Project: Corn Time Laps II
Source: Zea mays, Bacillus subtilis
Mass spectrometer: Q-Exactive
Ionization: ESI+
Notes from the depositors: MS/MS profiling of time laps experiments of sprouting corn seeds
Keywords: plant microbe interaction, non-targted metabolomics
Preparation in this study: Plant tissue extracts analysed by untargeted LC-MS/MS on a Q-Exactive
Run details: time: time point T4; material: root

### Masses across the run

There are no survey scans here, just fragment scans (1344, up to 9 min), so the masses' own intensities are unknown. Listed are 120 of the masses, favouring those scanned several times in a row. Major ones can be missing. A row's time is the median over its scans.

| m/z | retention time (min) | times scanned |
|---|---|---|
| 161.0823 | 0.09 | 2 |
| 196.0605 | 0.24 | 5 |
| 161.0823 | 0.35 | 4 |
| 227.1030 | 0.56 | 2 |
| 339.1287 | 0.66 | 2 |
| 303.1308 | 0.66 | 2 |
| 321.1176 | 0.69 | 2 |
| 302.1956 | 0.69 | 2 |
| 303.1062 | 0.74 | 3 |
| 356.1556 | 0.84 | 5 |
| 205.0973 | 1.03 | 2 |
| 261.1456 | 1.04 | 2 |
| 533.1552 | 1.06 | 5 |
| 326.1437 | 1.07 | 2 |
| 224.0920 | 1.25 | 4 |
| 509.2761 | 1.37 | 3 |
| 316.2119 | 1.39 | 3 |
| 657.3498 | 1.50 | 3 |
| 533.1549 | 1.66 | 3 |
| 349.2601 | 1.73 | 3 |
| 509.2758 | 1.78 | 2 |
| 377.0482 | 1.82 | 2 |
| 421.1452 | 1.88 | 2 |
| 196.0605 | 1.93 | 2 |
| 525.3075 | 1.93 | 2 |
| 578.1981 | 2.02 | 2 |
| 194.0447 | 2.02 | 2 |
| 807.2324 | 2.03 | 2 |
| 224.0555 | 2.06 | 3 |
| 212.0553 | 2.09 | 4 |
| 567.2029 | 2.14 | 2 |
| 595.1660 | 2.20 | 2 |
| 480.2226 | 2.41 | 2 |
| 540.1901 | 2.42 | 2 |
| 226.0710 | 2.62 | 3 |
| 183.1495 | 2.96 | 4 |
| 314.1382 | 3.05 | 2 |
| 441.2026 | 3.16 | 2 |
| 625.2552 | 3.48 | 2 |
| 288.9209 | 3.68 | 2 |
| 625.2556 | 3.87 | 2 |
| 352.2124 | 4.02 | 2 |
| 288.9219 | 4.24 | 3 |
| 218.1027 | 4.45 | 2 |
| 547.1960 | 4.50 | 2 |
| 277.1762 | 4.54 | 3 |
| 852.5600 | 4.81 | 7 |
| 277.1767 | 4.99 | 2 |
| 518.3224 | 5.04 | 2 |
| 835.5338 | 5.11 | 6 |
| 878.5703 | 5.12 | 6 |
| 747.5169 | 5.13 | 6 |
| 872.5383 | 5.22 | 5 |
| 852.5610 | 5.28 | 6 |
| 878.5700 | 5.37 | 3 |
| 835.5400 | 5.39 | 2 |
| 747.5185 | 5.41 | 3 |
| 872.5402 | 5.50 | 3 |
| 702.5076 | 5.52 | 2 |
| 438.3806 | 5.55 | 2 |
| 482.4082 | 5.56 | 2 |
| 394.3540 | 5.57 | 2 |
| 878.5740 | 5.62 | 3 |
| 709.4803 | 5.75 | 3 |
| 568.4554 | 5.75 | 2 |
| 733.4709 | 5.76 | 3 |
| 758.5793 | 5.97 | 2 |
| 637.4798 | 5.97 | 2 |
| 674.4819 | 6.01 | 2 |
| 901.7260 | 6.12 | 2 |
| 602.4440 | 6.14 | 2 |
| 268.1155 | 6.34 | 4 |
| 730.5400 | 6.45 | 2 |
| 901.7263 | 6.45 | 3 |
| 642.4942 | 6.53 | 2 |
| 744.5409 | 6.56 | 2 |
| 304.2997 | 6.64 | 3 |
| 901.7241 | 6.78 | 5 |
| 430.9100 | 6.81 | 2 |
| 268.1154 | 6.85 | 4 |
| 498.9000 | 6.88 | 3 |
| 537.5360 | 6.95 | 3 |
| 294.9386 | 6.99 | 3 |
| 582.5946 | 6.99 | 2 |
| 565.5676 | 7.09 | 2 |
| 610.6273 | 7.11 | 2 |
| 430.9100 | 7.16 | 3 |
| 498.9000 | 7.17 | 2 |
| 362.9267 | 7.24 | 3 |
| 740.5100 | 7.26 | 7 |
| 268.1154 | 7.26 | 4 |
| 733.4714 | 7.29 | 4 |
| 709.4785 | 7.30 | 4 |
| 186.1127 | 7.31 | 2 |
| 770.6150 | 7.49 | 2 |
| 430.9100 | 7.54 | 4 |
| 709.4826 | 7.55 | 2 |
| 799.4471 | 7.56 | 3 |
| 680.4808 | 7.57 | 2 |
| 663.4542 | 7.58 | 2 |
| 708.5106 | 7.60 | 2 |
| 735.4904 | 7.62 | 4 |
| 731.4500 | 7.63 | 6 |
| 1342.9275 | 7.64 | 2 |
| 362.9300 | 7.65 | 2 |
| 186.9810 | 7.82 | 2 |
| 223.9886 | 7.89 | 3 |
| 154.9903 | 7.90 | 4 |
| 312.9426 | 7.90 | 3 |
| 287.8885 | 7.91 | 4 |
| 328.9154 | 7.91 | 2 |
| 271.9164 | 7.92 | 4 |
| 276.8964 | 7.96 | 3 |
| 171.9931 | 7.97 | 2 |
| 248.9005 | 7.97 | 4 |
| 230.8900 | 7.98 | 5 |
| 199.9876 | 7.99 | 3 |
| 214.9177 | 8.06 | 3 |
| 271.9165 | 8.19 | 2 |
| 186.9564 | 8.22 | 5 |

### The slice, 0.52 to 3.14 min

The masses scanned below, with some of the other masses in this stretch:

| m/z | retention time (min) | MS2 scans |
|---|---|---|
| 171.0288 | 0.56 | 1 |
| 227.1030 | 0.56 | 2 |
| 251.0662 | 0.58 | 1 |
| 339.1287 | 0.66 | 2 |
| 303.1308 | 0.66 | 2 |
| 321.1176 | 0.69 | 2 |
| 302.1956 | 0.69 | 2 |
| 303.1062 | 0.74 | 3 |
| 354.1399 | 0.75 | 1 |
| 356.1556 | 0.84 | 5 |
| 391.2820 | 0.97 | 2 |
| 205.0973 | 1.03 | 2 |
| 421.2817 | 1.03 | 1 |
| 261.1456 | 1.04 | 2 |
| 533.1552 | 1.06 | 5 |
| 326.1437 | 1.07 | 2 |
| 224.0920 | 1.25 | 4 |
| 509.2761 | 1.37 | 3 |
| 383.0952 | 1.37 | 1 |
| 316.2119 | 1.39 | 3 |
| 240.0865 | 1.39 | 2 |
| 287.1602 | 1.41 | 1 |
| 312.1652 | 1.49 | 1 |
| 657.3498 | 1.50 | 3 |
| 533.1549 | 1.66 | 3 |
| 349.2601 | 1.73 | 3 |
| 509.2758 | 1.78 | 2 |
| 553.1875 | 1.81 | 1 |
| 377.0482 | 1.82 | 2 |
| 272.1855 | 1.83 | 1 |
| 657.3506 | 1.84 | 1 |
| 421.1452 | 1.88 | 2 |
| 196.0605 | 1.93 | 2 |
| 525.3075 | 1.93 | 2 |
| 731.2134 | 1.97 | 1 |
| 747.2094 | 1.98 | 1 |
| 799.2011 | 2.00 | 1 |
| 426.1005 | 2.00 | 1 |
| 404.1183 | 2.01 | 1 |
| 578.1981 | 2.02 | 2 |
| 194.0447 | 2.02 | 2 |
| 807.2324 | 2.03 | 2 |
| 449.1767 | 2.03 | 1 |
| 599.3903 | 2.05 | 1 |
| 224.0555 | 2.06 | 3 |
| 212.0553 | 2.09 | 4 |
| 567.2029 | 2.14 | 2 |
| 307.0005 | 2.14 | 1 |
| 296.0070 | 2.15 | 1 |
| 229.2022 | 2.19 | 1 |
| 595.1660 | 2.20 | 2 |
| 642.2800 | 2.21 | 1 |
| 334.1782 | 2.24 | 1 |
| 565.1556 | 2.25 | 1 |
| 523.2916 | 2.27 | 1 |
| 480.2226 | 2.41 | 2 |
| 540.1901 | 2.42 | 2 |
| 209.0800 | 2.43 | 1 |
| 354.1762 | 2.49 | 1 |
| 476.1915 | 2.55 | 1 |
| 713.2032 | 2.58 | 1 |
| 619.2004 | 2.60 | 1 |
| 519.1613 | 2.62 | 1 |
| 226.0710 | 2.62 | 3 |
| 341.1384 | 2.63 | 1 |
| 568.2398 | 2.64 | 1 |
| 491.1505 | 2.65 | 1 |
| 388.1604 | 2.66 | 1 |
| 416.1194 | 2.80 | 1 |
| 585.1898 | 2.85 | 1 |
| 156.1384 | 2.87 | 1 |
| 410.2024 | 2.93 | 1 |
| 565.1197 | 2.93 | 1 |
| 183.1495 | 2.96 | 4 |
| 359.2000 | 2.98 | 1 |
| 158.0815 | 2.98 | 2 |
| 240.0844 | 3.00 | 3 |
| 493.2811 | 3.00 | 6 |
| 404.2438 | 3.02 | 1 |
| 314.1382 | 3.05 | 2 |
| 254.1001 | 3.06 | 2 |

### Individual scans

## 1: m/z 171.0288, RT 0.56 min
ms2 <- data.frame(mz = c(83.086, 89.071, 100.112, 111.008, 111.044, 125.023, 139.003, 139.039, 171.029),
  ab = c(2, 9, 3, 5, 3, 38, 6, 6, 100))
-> Composition C7H7O5+; not identified further. Confidence 1.00.
Fragment ions:
  111.008 = C5H3O3+ (C2H4O2 lost)
  125.023 = C6H5O3+ (CH2O2 lost)
  171.029 = C7H7O5+ precursor

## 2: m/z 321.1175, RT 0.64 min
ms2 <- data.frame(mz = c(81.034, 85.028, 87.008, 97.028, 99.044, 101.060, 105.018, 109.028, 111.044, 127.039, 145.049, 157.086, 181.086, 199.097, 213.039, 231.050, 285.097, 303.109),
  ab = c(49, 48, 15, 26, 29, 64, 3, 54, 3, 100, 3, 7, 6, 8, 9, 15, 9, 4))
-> Composition C13H21O9+; not identified further. Confidence 0.99.
Fragment ions:
  81.034 = C5H5O+
  85.028 = C4H5O2+
  87.008 = C3H3O3+
  97.028 = C5H5O2+
  99.044 = C5H7O2+
  101.060 = C5H9O2+
  109.028 = C6H5O2+
  127.039 = C6H7O3+ (C7H14O6 lost)
  157.086 = C8H13O3+ (C5H8O6 lost)
  181.086 = C10H13O3+ (C3H8O6 lost)
  199.097 = C10H15O4+ (C3H6O5 lost)
  231.050 = C9H11O7+ (C4H10O2 lost)
  285.097 = C13H17O7+ (2 H2O lost)

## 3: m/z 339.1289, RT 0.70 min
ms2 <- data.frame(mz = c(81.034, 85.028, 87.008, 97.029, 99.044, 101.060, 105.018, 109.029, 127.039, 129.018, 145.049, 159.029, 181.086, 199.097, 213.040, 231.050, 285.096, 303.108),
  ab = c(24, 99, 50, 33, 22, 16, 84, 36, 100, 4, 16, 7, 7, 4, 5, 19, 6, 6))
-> Likely formula C13H22O10 ([M+H]+, ion C13H23O10+). Confidence 0.99.
Fragment ions:
  81.034 = C5H5O+
  85.028 = C4H5O2+
  87.008 = C3H3O3+
  97.029 = C5H5O2+
  99.044 = C5H7O2+
  101.060 = C5H9O2+
  105.018 = C3H5O4+
  109.029 = C6H5O2+
  127.039 = C6H7O3+
  129.018 = C5H5O4+
  145.049 = C6H9O4+ (C7H14O6 lost)
  159.029 = C6H7O5+ (C7H16O5 lost)
  181.086 = C10H13O3+
  199.097 = C10H15O4+ (C3H8O6 lost)
  285.096 = C13H17O7+ (3 H2O lost)
  303.108 = C13H19O8+ (2 H2O lost)

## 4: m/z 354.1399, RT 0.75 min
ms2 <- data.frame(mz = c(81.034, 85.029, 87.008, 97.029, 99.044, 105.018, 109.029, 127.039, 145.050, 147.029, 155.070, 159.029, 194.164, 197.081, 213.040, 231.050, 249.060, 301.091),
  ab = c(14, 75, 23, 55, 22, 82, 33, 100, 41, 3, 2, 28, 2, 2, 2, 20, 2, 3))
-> Likely formula C13H20O10 ([M+NH4]+, ion C13H24NO10+). Confidence 0.99.
Fragment ions:
  81.034 = C5H5O+
  85.029 = C4H5O2+
  87.008 = C3H3O3+
  97.029 = C5H5O2+
  99.044 = C5H7O2+
  105.018 = C3H5O4+
  109.029 = C6H5O2+
  127.039 = C6H7O3+
  145.050 = C6H9O4+
  159.029 = C6H7O5+ (C7H17NO5 lost)

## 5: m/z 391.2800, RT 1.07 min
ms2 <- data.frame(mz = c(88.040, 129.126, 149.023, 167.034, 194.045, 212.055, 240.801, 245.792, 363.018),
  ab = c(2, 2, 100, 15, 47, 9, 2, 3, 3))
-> Tentative composition C22H40NaO4+. A better scan would help confirm this.

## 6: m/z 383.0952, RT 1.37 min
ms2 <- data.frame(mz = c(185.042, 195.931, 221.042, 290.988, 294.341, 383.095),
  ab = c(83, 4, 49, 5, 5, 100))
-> Composition C15H20NaO10+; not identified further. Confidence 0.92.
Fragment ions:
  185.042 = C6H10NaO5+ (C9H10O5 lost)
  221.042 = C9H10NaO5+ (C6H10O5 lost)
  383.095 = C15H20NaO10+ precursor
Candidates for C15H20O10 [M+Na]+, with the chance of each:
  Benzoic acid + 1O, 2MeO, O-Hex, COc1cc(C(=O)OC2OC(CO)C(O)C(O)C2O)cc(OC)c1O, p=22%
  Glucosyringic acid, COc1cc(C(=O)O)cc(OC)c1OC1OC(CO)C(O)C(O)C1O, p=8%
  COc1cc(C(=O)OC2OC(CO)C(O)C(O)C2O)cc(O)c1OC, p=7%
  COc1cc(C(=O)O)cc(CO)c1OC1OC(CO)C(O)C(O)C1O, p=5%
  COc1cc(OC)c(OC2OC(CO)C(O)C(O)C2O)c(C(=O)O)c1, p=3%
  none of these, p=55%

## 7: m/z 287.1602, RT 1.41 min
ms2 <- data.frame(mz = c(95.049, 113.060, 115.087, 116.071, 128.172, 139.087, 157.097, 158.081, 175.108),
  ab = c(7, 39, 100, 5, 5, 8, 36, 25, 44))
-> Likely formula C13H22N2O5 ([M+H]+, ion C13H23N2O5+). Confidence 0.99. Class: Carboxylic acids and derivatives.
Fragment ions:
  95.049 = C6H7O+ (C7H16N2O4 lost)
  113.060 = C6H9O2+ (C7H14N2O3 lost)
  115.087 = C5H11N2O+ (C8H12O4 lost)
  116.071 = C5H10NO2+ (C8H13NO3 lost)
  139.087 = C7H11N2O+ (C6H12O4 lost)
  157.097 = C7H13N2O2+ (C6H10O3 lost)
  158.081 = C7H12NO3+ (C6H11NO2 lost)
  175.108 = C7H15N2O3+ (C6H8O2 lost)
Candidates for C13H22N2O5 [M+H]+, with the chance of each:
  CC(=O)NC(CCCNC(=O)C=C(C)CCO)C(=O)O (in silico), p=16%
  CC(=O)CCCC(=O)NCCCC(NC(C)=O)C(=O)O (in silico), p=3%
  none of these, p=81%

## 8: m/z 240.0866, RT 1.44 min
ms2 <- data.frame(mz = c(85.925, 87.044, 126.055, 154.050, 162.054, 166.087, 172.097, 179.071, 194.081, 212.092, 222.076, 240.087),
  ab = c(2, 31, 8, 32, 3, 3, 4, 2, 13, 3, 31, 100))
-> Likely formula C11H13NO5 ([M+H]+, ion C11H14NO5+). Confidence 0.86.
Fragment ions:
  87.044 = C4H7O2+ (C7H7NO3 lost)
  126.055 = C6H8NO2+ (C5H6O3 lost)
  154.050 = C7H8NO3+ (C4H6O2 lost)
  162.054 = C9H8NO2+ (C2H6O3 lost)
  166.087 = C9H12NO2+ (C2H2O3 lost)
  179.071 = C10H11O3+ (CH3NO2 lost)
  194.081 = C10H12NO3+ (CH2O2 lost)
  212.092 = C10H14NO4+ (CO lost)
  222.076 = C11H12NO4+ (H2O lost)
  240.087 = C11H14NO5+ precursor

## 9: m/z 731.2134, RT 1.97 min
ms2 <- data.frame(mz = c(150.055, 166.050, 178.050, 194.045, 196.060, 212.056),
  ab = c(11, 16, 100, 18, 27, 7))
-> Best formula C25H38N4O21 as [M+H]+; not identified further.
Fragment ions:
  150.055 = C8H8NO2+
  166.050 = C8H8NO3+
  178.050 = C9H8NO3+
  194.045 = C9H8NO4+
  196.060 = C9H10NO4+
  212.056 = C9H10NO5+

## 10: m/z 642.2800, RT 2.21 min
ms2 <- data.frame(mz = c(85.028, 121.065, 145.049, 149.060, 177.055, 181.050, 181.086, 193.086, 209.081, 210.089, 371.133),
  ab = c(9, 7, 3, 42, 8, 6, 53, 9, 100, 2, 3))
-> Likely formula C30H40O14 ([M+NH4]+, ion C30H44NO14+). Confidence 0.99.
Fragment ions:
  85.028 = C4H5O2+
  121.065 = C8H9O+
  149.060 = C9H9O2+
  177.055 = C10H9O3+
  181.050 = C9H9O4+
  181.086 = C10H13O3+
  193.086 = C11H13O3+
  209.081 = C11H13O4+

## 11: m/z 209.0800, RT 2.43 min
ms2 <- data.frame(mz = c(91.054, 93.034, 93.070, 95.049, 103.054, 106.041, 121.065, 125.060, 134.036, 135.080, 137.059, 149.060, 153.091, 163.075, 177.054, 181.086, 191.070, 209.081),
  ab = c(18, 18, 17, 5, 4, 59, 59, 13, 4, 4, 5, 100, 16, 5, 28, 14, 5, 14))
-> Level 3: related to the [M+H-H2O]+ ion of Vanylglycol, COc1cc(C(O)CO)ccc1O, with +C2H2O (+42.0106 Da). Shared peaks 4, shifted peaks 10. That gives C11H13O4+. Treat the relationship as a lead only.
Fragment ions:
  91.054 = C7H7+ (C4H6O4 lost)
  93.034 = C6H5O+ (C5H8O3 lost)
  95.049 = C6H7O+ (C5H6O3 lost)
  106.041 = C7H6O+•
  121.065 = C8H9O+ (C3H4O3 lost)
  125.060 = C7H9O2+ (C4H4O2 lost)
  137.059 = C8H9O2+ (C3H4O2 lost)
  149.060 = C9H9O2+ (C2H4O2 lost)
  163.075 = C10H11O2+ (CH2O2 lost)
  177.054 = C10H9O3+ (CH4O lost)
  191.070 = C11H11O3+ (H2O lost)
  209.081 = C11H13O4+ precursor

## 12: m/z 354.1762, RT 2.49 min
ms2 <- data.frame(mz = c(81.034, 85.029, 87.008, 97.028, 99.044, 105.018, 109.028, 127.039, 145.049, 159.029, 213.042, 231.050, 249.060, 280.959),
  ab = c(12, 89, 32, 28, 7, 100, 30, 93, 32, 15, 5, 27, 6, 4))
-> Likely formula C14H24O9 ([M+NH4]+, ion C14H28NO9+). Confidence 1.00. Class: Fatty Acyls.
Fragment ions:
  81.034 = C5H5O+
  85.029 = C4H5O2+
  87.008 = C3H3O3+
  97.028 = C5H5O2+
  99.044 = C5H7O2+
  105.018 = C3H5O4+
  109.028 = C6H5O2+
  127.039 = C6H7O3+
  145.049 = C6H9O4+
  159.029 = C6H7O5+
Candidates for C14H24O9 [M+NH4]+, with the chance of each:
  CC(C)CCOC1OC(COC(=O)CC(=O)O)C(O)C(O)C1O (in silico), p=7%
  CCCCCOC1OC(COC(=O)CC(=O)O)C(O)C(O)C1O (in silico), p=5%
  none of these, p=88%

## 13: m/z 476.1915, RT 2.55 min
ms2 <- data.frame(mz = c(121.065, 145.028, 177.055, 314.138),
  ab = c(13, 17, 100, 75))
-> Likely formula C24H29NO9 ([M+H]+, ion C24H30NO9+). Confidence 1.00. Class: Organooxygen compounds.
Fragment ions:
  121.065 = C8H9O+
  145.028 = C9H5O2+
  177.055 = C10H9O3+
  314.138 = C18H20NO4+ (C6H10O5 lost)
Candidates for C24H29NO9 [M+H]+, with the chance of each:
  COc1cc(C=CC(=O)NCCc2ccc(O)cc2)ccc1OC1OC(CO)C(O)C(O)C1O, p=47%
  N-feruloyl tyramine-4-O-glucoside, COc1cc(C=CC(=O)NCCc2ccc(OC3OC(CO)C(O)C(O)C3O)cc2)ccc1O, p=30%
  none of these, p=23%

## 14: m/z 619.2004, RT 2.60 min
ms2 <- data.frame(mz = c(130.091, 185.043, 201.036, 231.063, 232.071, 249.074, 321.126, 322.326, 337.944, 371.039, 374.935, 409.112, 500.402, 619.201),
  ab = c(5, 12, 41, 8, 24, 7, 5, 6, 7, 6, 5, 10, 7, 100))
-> Likely formula C28H36O14 ([M+Na]+, ion C28H36NaO14+). Confidence 0.92.
Fragment ions:
  185.043 = C6H10NaO5+
  201.036 = C6H10NaO6+
  231.063 = C11H12NaO4+
  232.071 = C11H13NaO4+•
  249.074 = C11H14NaO5+
  371.039 = C16H12NaO9+
  619.201 = C28H36NaO14+ precursor
Candidates for C28H36O14 [M+Na]+, with the chance of each:
  COc1cc(C=CCO)cc(OC)c1OC(CO)C(=O)c1cc(OC)c(OC2OC(CO)C(O)C(O)C2O)c(OC)c1 (in silico), p=12%
  none of these, p=88%

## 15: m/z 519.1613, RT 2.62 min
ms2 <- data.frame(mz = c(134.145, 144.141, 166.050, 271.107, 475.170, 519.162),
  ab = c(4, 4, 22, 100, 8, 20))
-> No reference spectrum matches. Formula candidates: C24H27N2O11+ 0.18.

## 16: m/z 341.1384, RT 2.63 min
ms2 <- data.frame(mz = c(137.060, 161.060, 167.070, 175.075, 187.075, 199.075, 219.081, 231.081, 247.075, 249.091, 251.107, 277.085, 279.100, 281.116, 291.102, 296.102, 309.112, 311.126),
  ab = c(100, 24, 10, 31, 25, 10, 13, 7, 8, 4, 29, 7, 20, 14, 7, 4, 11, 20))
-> Composition C20H21O5+; not identified further. Confidence 1.00.
Fragment ions:
  137.060 = C8H9O2+
  161.060 = C10H9O2+ (C10H12O3 lost)
  167.070 = C9H11O3+ (C11H10O2 lost)
  175.075 = C11H11O2+ (C9H10O3 lost)
  187.075 = C12H11O2+ (C8H10O3 lost)
  199.075 = C13H11O2+ (C7H10O3 lost)
  219.081 = C16H11O+ (C4H10O4 lost)
  231.081 = C17H11O+
  247.075 = C17H11O2+
  251.107 = C17H15O2+ (C3H6O3 lost)
  277.085 = C18H13O3+
  279.100 = C18H15O3+ (C2H6O2 lost)
  281.116 = C18H17O3+ (C2H4O2 lost)
  291.102 = C19H15O3+
  309.112 = C19H17O4+ (CH4O lost)

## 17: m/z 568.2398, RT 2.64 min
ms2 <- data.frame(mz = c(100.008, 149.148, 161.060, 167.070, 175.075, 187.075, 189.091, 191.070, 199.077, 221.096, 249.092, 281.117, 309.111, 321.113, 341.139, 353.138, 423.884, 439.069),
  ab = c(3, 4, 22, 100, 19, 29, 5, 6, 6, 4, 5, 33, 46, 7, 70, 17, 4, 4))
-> Likely formula C27H34O12 ([M+NH4]+, ion C27H38NO12+). Confidence 0.99. Class: 2-arylbenzofuran flavonoids.
Fragment ions:
  161.060 = C10H9O2+
  167.070 = C9H11O3+
  175.075 = C11H11O2+
  187.075 = C12H11O2+
  189.091 = C12H13O2+
  191.070 = C11H11O3+
  221.096 = C16H13O+
  249.092 = C17H13O2+
  281.117 = C18H17O3+
  309.111 = C19H17O4+
  341.139 = C20H21O5+
Candidates for C27H34O12 [M+NH4]+, with the chance of each:
  COc1cc(C2Oc3c(OC)cc(C=CCOC4OC(CO)C(O)C(O)C4O)cc3C2CO)cc(OC)c1O (in silico), p=13%
  Scorzonoside, COc1cc(C2Oc3c(OC)cc(C=CCO)cc3C2CO)cc(OC)c1OC1OC(CO)C(O)C(O)C1O, p=7%
  none of these, p=80%

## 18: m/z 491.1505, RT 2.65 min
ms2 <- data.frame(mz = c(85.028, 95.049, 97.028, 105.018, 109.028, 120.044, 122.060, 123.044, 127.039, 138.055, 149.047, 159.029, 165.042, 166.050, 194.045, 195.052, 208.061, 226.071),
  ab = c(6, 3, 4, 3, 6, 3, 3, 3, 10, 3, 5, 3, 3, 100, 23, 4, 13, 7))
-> Likely formula C19H23NO13 ([M+NH4]+, ion C19H27N2O13+). Confidence 0.92. Class: Organooxygen compounds.
Fragment ions:
  85.028 = C4H5O2+
  109.028 = C6H5O2+
  127.039 = C6H7O3+
  166.050 = C8H8NO3+
  194.045 = C9H8NO4+
  208.061 = C10H10NO4+
  226.071 = C10H12NO5+
Candidates for C19H23NO13 [M+NH4]+, with the chance of each:
  COc1ccc2c(c1)OC(OC1OC(COC(=O)CC(=O)O)C(O)C(O)C1O)C(=O)N2OC (in silico), p=15%
  none of these, p=85%

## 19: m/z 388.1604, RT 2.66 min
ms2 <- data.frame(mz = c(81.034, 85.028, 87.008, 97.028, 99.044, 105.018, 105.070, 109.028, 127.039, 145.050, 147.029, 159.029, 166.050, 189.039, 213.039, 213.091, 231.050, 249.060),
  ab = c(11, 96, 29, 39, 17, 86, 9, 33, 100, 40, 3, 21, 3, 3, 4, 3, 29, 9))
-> Likely formula C17H22O9 ([M+NH4]+, ion C17H26NO9+). Confidence 0.99. Class: Organooxygen compounds.
Fragment ions:
  81.034 = C5H5O+
  85.028 = C4H5O2+
  87.008 = C3H3O3+
  97.028 = C5H5O2+
  99.044 = C5H7O2+
  105.018 = C3H5O4+
  105.070 = C8H9+
  109.028 = C6H5O2+
  127.039 = C6H7O3+
  145.050 = C6H9O4+
  159.029 = C6H7O5+
  231.050 = C9H11O7+ (C8H15NO2 lost)
  249.060 = C9H13O8+ (C8H13NO lost)
Candidates for C17H22O9 [M+NH4]+, with the chance of each:
  O=C(O)CC(=O)OCC1OC(OCCc2ccccc2)C(O)C(O)C1O (in silico), p=15%
  none of these, p=85%

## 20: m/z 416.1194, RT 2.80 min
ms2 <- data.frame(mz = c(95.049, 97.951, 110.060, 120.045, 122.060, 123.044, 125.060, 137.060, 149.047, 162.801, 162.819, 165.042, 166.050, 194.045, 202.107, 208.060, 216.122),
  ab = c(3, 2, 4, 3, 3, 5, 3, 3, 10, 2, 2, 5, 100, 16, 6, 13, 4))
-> Likely formula C17H21NO11 ([M+H]+, ion C17H22NO11+). Confidence 0.92.
Fragment ions:
  123.044 = C7H7O2+
  166.050 = C8H8NO3+
  194.045 = C9H8NO4+
  202.107 = C9H16NO4+
  208.060 = C10H10NO4+

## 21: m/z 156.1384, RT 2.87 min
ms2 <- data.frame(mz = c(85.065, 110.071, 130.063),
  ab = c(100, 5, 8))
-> Composition C9H18NO+; not identified further. Confidence 0.99.
Fragment ions:
  85.065 = C5H9O+ (C4H9N lost)

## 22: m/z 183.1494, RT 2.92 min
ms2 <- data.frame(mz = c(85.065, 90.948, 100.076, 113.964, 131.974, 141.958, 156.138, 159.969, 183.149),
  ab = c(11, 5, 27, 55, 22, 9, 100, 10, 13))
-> Composition C10H19N2O+; not identified further. May be an in-source fragment. Confidence 0.99.
Fragment ions:
  85.065 = C5H9O+ (C5H10N2 lost)
  100.076 = C5H10NO+ (C5H9N lost)
  156.138 = C9H18NO+ (HCN lost)
  183.149 = C10H19N2O+ precursor

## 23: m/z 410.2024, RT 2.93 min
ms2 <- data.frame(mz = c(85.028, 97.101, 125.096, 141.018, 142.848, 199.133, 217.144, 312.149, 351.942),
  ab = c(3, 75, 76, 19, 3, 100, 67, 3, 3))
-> Likely formula C17H28O10 ([M+NH4]+, ion C17H32NO10+). Confidence 0.99.
Fragment ions:
  97.101 = C7H13+
  125.096 = C8H13O+
  141.018 = C6H5O4+
  199.133 = C11H19O3+
  217.144 = C11H21O4+ (C6H11NO6 lost)

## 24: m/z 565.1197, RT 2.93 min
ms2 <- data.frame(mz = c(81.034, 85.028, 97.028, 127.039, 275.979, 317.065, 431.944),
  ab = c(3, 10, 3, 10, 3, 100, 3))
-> [M+H]+ of C25H24O15; probably Isorhamnetin 3-(6''-malonylglucoside), COc1cc(-c2oc3cc(O)cc(O)c3c(=O)c2OC2OC(COC(=O)CC(=O)O)C(O)C(O)C2O)ccc1O or a near isomer. Confidence 0.90. Class: Flavonoids.
Fragment ions:
  85.028 = C4H5O2+
  127.039 = C6H7O3+
  317.065 = C16H13O7+
Candidates for C25H24O15 [M+H]+, with the chance of each:
  Isorhamnetin 3-(6''-malonylglucoside), COc1cc(-c2oc3cc(O)cc(O)c3c(=O)c2OC2OC(COC(=O)CC(=O)O)C(O)C(O)C2O)ccc1O, p=47%
  none of these, p=53%

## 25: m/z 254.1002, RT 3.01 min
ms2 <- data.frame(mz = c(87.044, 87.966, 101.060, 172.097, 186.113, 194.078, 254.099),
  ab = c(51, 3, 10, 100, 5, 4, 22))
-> Tentatively 2-[acetyl(2-acetyloxyethyl)amino]ethyl acetate, CC(=O)OCCN(CCOC(C)=O)C(C)=O (C10H17NO5, [M+Na]+). Confidence 0.65. Class: Carboxylic acids and derivatives.
Fragment ions:
  87.044 = C4H7O2+ (C6H10NNaO3 lost)
  101.060 = C5H9O2+ (C5H8NNaO3 lost)
  172.097 = C8H14NO3+ (C2H3NaO2 lost)
  186.113 = C9H16NO3+ (CHNaO2 lost)
  194.078 = C8H13NNaO3+ (C2H4O2 lost)
  254.099 = C10H17NNaO5+ precursor
Candidates for C10H17NO5 [M+Na]+, with the chance of each:
  2-[acetyl(2-acetyloxyethyl)amino]ethyl acetate, CC(=O)OCCN(CCOC(C)=O)C(C)=O, p=65%
  none of these, p=35%

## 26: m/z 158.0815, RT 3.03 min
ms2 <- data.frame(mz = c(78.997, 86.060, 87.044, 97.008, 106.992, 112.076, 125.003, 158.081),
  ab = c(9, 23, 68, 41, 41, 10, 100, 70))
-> Tentative composition C7H12NO3+.

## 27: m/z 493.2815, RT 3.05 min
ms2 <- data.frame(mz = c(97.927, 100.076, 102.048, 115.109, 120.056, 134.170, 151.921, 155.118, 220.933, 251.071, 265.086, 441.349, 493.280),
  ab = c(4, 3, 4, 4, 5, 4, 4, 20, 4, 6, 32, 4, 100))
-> [M+H]+ of C28H36N4O4; a weak lead is O=C1C2c3cc(ccc3OC2c2ccc(O)cc2)C2CC(O)=NCCCN1CCCCNCCCN2 or something close to it. Confidence 0.51. Class: 2-arylbenzofuran flavonoids. A better scan would help confirm this.
Fragment ions:
  100.076 = C5H10NO+
  120.056 = C6H6N3+
  155.118 = C8H15N2O+
  251.071 = C16H11O3+
  265.086 = C17H13O3+
  493.280 = C28H37N4O4+ precursor
Candidates for C28H36N4O4 [M+H]+, with the chance of each:
  O=C1C2c3cc(ccc3OC2c2ccc(O)cc2)C2CC(O)=NCCCN1CCCCNCCCN2, p=30%
  O=C1CC2NCCCCNCCCN(CCCN1)C(=O)C1c3cc2ccc3OC1c1ccc(O)cc1, p=7%
  O=C1CC2NCCCNCCCCN(CCCN1)C(=O)C=Cc1ccc(O)c(c1)Oc1ccc2cc1, p=6%
  O=C1CC2NCCCNCCCCN(CCCN1)C(=O)C1c3c(cccc32)OC1c1ccc(O)cc1, p=5%
  none of these, p=52%

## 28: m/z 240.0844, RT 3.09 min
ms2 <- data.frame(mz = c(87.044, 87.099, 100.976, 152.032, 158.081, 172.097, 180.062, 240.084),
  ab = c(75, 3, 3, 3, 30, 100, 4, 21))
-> Tentative composition C9H15NNaO5+. This ion alone may not settle the call. Confidence 0.74.
Fragment ions:
  87.044 = C4H7O2+ (C5H8NNaO3 lost)
  158.081 = C7H12NO3+ (C2H3NaO2 lost)
  172.097 = C8H14NO3+ (CHNaO2 lost)
  240.084 = C9H15NNaO5+ precursor

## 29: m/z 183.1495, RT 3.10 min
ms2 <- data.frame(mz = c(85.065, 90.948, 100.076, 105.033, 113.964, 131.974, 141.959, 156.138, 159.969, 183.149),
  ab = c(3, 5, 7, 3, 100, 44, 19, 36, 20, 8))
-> Composition C10H19N2O+; not identified further. A better scan would help confirm this. Much of the strong signal is not assigned to this ion.

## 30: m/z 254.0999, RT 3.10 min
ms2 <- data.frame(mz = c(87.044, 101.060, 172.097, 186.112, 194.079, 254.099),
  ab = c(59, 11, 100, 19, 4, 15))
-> Tentatively 2-[acetyl(2-acetyloxyethyl)amino]ethyl acetate, CC(=O)OCCN(CCOC(C)=O)C(C)=O (C10H17NO5, [M+Na]+). Confidence 0.65. Class: Carboxylic acids and derivatives.
Fragment ions:
  87.044 = C4H7O2+ (C6H10NNaO3 lost)
  101.060 = C5H9O2+ (C5H8NNaO3 lost)
  172.097 = C8H14NO3+ (C2H3NaO2 lost)
  186.112 = C9H16NO3+ (CHNaO2 lost)
  254.099 = C10H17NNaO5+ precursor
Candidates for C10H17NO5 [M+Na]+, with the chance of each:
  2-[acetyl(2-acetyloxyethyl)amino]ethyl acetate, CC(=O)OCCN(CCOC(C)=O)C(C)=O, p=65%
  none of these, p=35%

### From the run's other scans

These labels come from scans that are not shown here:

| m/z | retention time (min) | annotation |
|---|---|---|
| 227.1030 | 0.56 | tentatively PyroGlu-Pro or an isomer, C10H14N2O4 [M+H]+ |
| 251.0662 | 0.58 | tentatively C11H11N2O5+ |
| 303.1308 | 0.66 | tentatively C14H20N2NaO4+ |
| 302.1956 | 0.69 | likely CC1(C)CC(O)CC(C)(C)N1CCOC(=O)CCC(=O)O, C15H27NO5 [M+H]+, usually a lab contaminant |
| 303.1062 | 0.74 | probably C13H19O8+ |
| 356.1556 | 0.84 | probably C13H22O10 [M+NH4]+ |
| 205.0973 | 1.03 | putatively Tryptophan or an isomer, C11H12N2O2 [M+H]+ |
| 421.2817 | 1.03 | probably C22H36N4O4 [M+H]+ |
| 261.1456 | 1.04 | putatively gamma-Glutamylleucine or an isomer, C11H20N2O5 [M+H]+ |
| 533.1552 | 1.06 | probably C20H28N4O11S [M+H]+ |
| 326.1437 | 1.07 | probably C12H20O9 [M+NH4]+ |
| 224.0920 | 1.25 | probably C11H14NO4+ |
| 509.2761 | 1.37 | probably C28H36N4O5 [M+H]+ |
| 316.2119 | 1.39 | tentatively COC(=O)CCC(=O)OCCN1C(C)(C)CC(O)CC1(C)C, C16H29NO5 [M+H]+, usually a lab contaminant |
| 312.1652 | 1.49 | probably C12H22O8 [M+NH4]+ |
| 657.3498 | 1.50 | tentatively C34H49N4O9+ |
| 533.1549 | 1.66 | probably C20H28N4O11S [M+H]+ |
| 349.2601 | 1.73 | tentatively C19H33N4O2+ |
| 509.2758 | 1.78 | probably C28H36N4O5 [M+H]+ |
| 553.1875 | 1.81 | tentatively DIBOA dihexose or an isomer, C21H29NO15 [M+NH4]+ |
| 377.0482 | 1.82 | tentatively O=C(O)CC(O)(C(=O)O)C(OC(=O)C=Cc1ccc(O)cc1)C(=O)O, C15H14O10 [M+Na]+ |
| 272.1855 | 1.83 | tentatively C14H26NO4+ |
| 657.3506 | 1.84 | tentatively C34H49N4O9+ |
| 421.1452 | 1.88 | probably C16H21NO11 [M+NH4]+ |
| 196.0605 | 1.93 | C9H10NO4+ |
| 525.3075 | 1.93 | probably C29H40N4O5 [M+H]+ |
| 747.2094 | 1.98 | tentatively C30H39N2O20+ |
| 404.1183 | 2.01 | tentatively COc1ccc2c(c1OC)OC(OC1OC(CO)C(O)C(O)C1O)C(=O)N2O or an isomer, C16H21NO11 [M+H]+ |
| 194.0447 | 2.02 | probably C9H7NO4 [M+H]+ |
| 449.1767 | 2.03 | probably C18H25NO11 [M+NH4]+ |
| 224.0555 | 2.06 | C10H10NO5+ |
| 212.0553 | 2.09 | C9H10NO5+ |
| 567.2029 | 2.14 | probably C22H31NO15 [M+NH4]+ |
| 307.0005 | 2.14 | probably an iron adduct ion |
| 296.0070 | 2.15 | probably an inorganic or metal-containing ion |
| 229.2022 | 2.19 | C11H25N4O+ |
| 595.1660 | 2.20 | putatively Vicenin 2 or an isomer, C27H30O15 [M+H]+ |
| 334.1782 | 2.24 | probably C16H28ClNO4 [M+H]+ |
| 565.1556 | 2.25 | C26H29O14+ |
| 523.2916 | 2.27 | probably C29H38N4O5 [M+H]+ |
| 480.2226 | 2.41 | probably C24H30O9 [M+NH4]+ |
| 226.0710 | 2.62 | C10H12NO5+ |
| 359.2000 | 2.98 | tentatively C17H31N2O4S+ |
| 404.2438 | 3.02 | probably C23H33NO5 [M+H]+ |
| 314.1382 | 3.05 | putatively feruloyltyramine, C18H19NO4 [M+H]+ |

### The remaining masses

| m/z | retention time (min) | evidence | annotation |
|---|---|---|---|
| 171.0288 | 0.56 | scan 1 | C7H7O5+ |
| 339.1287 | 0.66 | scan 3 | probably C13H22O10 [M+H]+ |
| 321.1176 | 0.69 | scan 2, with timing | probably [M+H-H2O]+ of the molecule that gives 339.1287 (C13H22O10) |
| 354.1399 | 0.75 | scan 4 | probably C13H20O10 [M+NH4]+ |
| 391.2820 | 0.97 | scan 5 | tentatively C22H40NaO4+ |
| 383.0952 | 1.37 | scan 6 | C15H20NaO10+ |
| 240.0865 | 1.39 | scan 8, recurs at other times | probably C11H13NO5 [M+H]+ (perhaps background, or a peak's tail) |
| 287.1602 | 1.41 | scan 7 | probably C13H22N2O5 [M+H]+ |
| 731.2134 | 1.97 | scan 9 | probably C25H38N4O21 [M+H]+ |
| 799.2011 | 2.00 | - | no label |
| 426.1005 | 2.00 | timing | probably [M+Na]+ of the molecule that gives 404.1183 (C16H21NO11) |
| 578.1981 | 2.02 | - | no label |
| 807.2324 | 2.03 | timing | probably [2M+H]+ of the molecule that gives 404.1183 (C16H21NO11) |
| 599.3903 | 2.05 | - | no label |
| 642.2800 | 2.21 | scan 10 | probably C30H40O14 [M+NH4]+ |
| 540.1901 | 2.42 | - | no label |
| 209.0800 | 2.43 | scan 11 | C11H13O4+ |
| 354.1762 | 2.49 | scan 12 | probably C14H24O9 [M+NH4]+ |
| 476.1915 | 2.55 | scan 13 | probably C24H29NO9 [M+H]+ |
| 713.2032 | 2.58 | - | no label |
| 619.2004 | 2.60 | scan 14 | probably C28H36O14 [M+Na]+ |
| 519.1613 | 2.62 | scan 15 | no label |
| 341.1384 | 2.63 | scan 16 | C20H21O5+ |
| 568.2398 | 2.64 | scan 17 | probably C27H34O12 [M+NH4]+ |
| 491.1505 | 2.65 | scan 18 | probably C19H23NO13 [M+NH4]+ |
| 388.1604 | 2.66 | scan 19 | probably C17H22O9 [M+NH4]+ |
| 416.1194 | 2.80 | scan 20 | probably C17H21NO11 [M+H]+ |
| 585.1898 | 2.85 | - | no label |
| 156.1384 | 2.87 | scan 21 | C9H18NO+ |
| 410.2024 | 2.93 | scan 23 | probably C17H28O10 [M+NH4]+ |
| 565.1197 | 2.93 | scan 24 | likely Isorhamnetin 3-(6''-malonylglucoside) or an isomer, C25H24O15 [M+H]+ |
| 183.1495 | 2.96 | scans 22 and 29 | C10H19N2O+ |
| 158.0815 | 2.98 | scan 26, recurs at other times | tentatively C7H12NO3+ (perhaps background, or a peak's tail) |
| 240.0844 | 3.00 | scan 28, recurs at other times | tentatively C9H15NNaO5+ (perhaps background, or a peak's tail) |
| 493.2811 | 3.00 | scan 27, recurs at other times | tentatively O=C1C2c3cc(ccc3OC2c2ccc(O)cc2)C2CC(O)=NCCCN1CCCCNCCCN2 or an isomer, C28H36N4O4 [M+H]+ (perhaps background, or a peak's tail) |
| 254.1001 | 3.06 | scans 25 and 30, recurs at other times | tentatively 2-[acetyl(2-acetyloxyethyl)amino]ethyl acetate, C10H17NO5 [M+Na]+, usually a lab contaminant (perhaps background, or a peak's tail) |

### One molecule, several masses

- At 0.66 min, 2 masses probably come from one molecule, C13H22O10: 339.1287 [M+H]+ and 321.1176 [M+H-H2O]+.
- At 2.01 min, 3 masses probably come from one molecule, tentatively COc1ccc2c(c1OC)OC(OC1OC(CO)C(O)C(O)C1O)C(=O)N2O or an isomer (C16H21NO11): 404.1183 [M+H]+, 426.1005 [M+Na]+ and 807.2324 [2M+H]+.